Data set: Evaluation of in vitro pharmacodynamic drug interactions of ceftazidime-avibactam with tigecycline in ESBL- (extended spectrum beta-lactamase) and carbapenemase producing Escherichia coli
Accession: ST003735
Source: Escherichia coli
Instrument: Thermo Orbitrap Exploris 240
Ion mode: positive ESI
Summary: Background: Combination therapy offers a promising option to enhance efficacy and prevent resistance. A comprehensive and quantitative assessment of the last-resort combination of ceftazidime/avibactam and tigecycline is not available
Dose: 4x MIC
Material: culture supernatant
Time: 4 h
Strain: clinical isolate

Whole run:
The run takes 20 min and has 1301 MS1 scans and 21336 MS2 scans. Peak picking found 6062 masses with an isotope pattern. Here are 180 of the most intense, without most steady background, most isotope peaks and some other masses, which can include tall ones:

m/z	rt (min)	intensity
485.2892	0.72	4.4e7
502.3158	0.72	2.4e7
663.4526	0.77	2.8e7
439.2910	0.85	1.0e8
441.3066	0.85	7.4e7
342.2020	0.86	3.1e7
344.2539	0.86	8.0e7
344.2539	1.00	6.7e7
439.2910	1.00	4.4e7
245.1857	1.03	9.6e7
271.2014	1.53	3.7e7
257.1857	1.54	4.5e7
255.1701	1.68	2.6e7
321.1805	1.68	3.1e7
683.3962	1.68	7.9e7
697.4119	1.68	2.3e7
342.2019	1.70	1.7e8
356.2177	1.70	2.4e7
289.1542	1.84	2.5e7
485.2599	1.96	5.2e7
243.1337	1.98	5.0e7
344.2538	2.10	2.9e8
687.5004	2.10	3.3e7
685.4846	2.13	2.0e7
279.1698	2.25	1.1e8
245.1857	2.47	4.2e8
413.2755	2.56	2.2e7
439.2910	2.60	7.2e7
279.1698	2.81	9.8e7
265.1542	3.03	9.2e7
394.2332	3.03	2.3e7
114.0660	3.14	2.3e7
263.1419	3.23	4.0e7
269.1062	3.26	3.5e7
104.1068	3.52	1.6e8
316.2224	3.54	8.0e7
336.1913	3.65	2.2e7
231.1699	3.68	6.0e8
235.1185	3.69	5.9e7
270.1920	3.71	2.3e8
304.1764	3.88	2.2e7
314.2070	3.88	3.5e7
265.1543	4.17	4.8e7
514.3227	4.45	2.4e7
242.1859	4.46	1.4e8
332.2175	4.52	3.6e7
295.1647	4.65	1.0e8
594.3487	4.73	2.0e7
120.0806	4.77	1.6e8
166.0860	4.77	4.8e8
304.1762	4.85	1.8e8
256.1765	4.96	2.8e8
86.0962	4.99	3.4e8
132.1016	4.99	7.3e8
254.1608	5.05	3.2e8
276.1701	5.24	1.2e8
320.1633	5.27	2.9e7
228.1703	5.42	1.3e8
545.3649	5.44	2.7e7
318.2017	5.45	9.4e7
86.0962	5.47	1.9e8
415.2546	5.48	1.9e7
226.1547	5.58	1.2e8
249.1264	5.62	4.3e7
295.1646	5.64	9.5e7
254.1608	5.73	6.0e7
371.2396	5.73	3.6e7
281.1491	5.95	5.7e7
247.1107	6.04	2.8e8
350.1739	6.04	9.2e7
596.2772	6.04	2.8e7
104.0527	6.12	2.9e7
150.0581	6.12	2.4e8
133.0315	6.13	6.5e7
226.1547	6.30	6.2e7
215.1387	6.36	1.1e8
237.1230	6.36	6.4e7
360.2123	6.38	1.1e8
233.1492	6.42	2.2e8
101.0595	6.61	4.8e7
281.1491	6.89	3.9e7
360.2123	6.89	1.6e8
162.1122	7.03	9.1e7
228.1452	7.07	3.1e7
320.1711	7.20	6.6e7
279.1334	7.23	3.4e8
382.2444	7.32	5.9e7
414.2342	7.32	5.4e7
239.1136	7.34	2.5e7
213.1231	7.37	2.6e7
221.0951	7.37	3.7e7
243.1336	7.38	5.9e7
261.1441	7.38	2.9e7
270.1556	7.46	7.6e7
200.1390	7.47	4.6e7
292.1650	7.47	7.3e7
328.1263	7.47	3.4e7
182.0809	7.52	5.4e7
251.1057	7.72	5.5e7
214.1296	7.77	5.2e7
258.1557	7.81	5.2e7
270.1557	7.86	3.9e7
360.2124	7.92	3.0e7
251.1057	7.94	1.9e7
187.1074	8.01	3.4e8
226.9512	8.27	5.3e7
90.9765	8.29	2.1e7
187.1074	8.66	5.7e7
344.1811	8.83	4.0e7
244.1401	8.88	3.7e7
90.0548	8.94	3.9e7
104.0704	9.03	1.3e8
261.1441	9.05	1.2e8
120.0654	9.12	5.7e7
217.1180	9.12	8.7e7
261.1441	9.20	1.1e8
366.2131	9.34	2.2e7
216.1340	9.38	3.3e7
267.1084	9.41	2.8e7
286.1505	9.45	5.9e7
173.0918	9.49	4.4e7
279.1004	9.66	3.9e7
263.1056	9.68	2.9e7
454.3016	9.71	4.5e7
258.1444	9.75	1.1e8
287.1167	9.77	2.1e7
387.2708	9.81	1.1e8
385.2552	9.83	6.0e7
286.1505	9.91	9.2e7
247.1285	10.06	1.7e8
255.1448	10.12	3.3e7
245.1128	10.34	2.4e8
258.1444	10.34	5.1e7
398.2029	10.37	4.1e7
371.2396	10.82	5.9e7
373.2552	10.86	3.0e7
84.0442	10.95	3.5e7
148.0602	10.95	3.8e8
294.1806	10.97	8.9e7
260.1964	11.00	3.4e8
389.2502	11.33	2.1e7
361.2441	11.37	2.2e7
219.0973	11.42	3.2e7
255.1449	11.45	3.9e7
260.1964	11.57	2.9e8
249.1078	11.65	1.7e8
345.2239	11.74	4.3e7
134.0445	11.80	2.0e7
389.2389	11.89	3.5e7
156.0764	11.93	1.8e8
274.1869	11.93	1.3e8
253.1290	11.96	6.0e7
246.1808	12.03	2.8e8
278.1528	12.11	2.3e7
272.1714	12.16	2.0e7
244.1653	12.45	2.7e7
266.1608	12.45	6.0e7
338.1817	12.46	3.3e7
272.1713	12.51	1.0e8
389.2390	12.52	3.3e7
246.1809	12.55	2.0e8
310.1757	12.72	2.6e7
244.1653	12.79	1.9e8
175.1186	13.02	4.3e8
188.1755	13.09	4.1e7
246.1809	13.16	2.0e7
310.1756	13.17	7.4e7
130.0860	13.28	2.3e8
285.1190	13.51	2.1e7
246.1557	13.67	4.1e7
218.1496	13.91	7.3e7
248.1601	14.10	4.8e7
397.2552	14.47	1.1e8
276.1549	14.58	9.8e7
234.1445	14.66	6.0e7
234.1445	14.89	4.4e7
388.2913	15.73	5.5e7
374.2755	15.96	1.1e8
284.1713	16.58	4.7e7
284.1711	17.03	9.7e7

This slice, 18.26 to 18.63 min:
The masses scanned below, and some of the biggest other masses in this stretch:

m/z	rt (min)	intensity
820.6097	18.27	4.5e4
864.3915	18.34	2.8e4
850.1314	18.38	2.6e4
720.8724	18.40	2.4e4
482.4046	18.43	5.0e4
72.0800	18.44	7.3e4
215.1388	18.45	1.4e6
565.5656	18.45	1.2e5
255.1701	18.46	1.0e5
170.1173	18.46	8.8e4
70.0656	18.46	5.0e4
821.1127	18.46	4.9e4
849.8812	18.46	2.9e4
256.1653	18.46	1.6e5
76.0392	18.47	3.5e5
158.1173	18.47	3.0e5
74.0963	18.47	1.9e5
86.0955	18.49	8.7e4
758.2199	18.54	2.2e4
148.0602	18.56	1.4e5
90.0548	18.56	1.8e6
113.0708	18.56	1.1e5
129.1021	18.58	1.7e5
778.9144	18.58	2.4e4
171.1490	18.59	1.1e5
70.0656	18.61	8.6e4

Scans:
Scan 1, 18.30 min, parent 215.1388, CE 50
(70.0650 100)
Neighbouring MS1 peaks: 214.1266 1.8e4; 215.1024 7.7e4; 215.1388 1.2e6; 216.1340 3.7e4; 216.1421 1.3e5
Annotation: C10H19N2O3+; most likely C10H18N2O3 as [M+H]+. No structure assigned. Likely class: Carboxylic acids and derivatives.
Structure candidates for C10H18N2O3 [M+H]+, most likely first:
- H-Pro-Val-OH, CC(C)C(NC(=O)C1CCCN1)C(=O)O, p=23%
- Valylproline, CC(C)C(N)C(=O)N1CCCC1C(=O)O, p=3%
- none of these, p=74%
Assigned peaks:
- m/z 70.0650 C4H8N+ (C6H11NO3 lost)

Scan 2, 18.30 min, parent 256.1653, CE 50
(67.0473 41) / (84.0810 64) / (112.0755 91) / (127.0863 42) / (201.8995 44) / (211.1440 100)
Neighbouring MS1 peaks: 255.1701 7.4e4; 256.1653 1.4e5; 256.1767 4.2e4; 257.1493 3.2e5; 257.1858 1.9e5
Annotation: Best ion formula, uncertain: C12H22N3O3+.
Assigned peaks:
- m/z 84.0810 C5H10N+ (C7H12N2O3 lost)
- m/z 112.0755 C6H10NO+ (C6H12N2O2 lost)
- m/z 127.0863 C6H11N2O+ (C6H11NO2 lost)
- m/z 211.1440 C11H19N2O2+ (CH3NO lost)

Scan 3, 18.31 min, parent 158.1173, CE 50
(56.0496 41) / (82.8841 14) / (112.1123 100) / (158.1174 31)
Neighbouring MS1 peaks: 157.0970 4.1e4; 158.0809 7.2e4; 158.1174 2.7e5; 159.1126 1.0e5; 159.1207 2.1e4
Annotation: C8H16NO2+; most likely C8H15NO2 as [M+H]+. No structure assigned. Likely class: Carboxylic acids and derivatives.
Assigned peaks:
- m/z 56.0496 C3H6N+ (C5H10O2 lost)
- m/z 112.1123 C7H14N+ (CH2O2 lost)
- m/z 158.1174 precursor

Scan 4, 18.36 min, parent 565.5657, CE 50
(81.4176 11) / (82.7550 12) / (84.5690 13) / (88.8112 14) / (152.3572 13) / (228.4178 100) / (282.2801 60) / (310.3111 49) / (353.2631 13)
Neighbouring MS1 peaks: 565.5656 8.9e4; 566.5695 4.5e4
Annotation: Ion formula C36H73N2O2+; adduct and structure open. Some main peaks are unassigned, so the spectrum may be mixed.

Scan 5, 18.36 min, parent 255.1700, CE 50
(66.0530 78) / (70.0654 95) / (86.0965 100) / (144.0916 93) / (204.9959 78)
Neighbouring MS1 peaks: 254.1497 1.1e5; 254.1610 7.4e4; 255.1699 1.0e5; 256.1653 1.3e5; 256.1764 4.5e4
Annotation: Best ion formula, uncertain: C13H23N2O3+. Some main peaks are unassigned, so the spectrum may be mixed.

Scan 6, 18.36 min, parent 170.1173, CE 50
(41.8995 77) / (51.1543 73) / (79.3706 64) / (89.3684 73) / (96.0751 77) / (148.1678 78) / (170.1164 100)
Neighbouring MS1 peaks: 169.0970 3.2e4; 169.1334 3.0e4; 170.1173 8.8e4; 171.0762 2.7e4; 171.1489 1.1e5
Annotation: Ion formula C9H16NO2+; adduct and structure open. A better scan would help confirm this. Some main peaks are unassigned, so the spectrum may be mixed.

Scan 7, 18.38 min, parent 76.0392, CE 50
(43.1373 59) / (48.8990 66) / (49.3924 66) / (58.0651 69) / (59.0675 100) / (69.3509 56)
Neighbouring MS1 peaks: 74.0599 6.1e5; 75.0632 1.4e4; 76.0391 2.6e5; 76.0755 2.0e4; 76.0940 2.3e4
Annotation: Best ion formula, uncertain: C2H6NO2+. Some main peaks are unassigned, so the spectrum may be mixed.

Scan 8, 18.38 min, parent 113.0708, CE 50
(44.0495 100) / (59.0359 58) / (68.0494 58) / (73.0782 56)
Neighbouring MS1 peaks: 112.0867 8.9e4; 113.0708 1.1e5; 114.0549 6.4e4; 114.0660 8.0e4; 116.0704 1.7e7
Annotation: C5H9N2O+; most likely C5H8N2O as [M+H]+. No structure assigned.
Assigned peaks:
- m/z 44.0495 C2H6N+ (C3H3NO lost)
- m/z 68.0494 C4H6N+ (CH3NO lost)

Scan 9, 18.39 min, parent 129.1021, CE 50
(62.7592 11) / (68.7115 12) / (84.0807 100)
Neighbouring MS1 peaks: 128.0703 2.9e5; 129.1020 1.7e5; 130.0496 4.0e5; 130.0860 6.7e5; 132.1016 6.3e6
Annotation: C6H13N2O+; most likely C6H12N2O as [M+H]+. No structure assigned. Likely class: Carboxylic acids and derivatives. A better scan would help confirm this.
Structure candidates for C6H12N2O [M+H]+, most likely first:
- NC1CCCCNC1=O, p=31%
- none of these, p=69%
Assigned peaks:
- m/z 84.0807 C5H10N+ (CH3NO lost)

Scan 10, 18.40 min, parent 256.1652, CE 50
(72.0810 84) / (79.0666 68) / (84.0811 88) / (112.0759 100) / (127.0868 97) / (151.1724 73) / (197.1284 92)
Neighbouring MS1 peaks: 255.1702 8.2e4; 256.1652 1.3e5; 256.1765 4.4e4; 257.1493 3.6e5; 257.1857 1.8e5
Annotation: C12H22N3O3+; most likely C12H21N3O3 as [M+H]+. No structure assigned. A better scan would help confirm this.
Assigned peaks:
- m/z 72.0810 C4H10N+ (C8H12N2O3 lost)
- m/z 84.0811 C5H10N+ (C7H12N2O3 lost)
- m/z 112.0759 C6H10NO+ (C6H12N2O2 lost)
- m/z 127.0868 C6H11N2O+ (C6H11NO2 lost)
- m/z 197.1284 C10H17N2O2+ (C2H5NO lost)

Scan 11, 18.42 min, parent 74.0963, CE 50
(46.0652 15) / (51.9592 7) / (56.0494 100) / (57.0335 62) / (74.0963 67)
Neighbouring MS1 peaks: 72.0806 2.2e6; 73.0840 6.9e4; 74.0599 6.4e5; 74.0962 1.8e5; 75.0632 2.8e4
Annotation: Best ion formula, uncertain: C4H12N+. The spectrum may be mixed.

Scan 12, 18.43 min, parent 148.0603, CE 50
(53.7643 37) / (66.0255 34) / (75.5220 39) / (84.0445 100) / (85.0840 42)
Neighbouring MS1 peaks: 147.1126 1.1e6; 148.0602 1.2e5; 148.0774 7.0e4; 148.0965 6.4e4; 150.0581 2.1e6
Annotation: C5H10NO4+; most likely C5H9NO4 as [M+H]+. No structure assigned. Some main peaks are unassigned, so the spectrum may be mixed. The spectrum may be mixed.

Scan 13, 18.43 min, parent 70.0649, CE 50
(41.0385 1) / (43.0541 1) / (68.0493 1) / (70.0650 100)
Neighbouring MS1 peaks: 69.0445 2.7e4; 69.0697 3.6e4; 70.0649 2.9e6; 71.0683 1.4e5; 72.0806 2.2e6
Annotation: Ion formula C4H8N+; adduct and structure open.
Assigned peaks:
- m/z 41.0385 C3H5+ (CH3N lost)
- m/z 43.0541 C3H7+ (HCN lost)
- m/z 70.0650 precursor

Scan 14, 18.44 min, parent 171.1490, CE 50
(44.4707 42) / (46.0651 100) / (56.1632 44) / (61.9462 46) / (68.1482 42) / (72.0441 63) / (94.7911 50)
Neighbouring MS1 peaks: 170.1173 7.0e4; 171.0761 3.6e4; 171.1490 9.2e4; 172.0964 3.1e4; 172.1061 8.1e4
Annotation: C9H19N2O+; most likely C9H18N2O as [M+H]+. No structure assigned. Some main peaks are unassigned, so the spectrum may be mixed.

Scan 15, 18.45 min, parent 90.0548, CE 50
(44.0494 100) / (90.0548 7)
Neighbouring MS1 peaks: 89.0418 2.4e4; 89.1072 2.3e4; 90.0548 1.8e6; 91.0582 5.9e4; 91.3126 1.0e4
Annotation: C3H8NO2+; most likely C3H7NO2 as [M+H]+. No structure assigned. A better scan would help confirm this.
Structure candidates for C3H7NO2 [M+H]+, most likely first:
- Alanine, CC(N)C(=O)O, p=31%
- none of these, p=69%
Assigned peaks:
- m/z 44.0494 C2H6N+ (CH2O2 lost)
- m/z 90.0548 precursor

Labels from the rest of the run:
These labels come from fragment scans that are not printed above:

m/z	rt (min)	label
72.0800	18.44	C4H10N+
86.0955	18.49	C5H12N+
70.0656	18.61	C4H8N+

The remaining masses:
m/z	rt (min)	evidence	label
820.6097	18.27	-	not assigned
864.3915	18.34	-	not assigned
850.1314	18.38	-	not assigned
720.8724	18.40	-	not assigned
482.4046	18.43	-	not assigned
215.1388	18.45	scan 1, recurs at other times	probably C10H18N2O3 [M+H]+ (perhaps background, or a peak's tail)
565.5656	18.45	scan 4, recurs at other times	probably C36H73N2O2+ (the spectrum may be mixed) (perhaps background, or a peak's tail)
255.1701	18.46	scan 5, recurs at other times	tentatively C13H23N2O3+ (the spectrum may be mixed) (perhaps background, or a peak's tail)
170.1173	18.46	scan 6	probably C9H16NO2+ (the spectrum may be mixed)
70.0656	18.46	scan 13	C4H8N+
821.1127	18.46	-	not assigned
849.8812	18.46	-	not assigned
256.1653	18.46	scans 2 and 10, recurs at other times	probably C12H21N3O3 [M+H]+ (perhaps background, or a peak's tail)
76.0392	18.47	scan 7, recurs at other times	tentatively C2H6NO2+ (the spectrum may be mixed) (perhaps background, or a peak's tail)
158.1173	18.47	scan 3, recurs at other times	probably C8H15NO2 [M+H]+ (perhaps background, or a peak's tail)
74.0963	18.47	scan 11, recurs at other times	tentatively C4H12N+ (the spectrum may be mixed) (perhaps background, or a peak's tail)
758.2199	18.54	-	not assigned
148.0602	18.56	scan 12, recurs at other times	probably C5H9NO4 [M+H]+ (the spectrum may be mixed) (perhaps background, or a peak's tail)
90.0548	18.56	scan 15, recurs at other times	probably C3H7NO2 [M+H]+ (perhaps background, or a peak's tail)
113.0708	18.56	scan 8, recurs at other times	probably C5H8N2O [M+H]+ (perhaps background, or a peak's tail)
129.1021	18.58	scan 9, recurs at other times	probably C6H12N2O [M+H]+ (perhaps background, or a peak's tail)
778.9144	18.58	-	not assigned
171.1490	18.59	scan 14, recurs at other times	probably C9H18N2O [M+H]+ (the spectrum may be mixed) (perhaps background, or a peak's tail)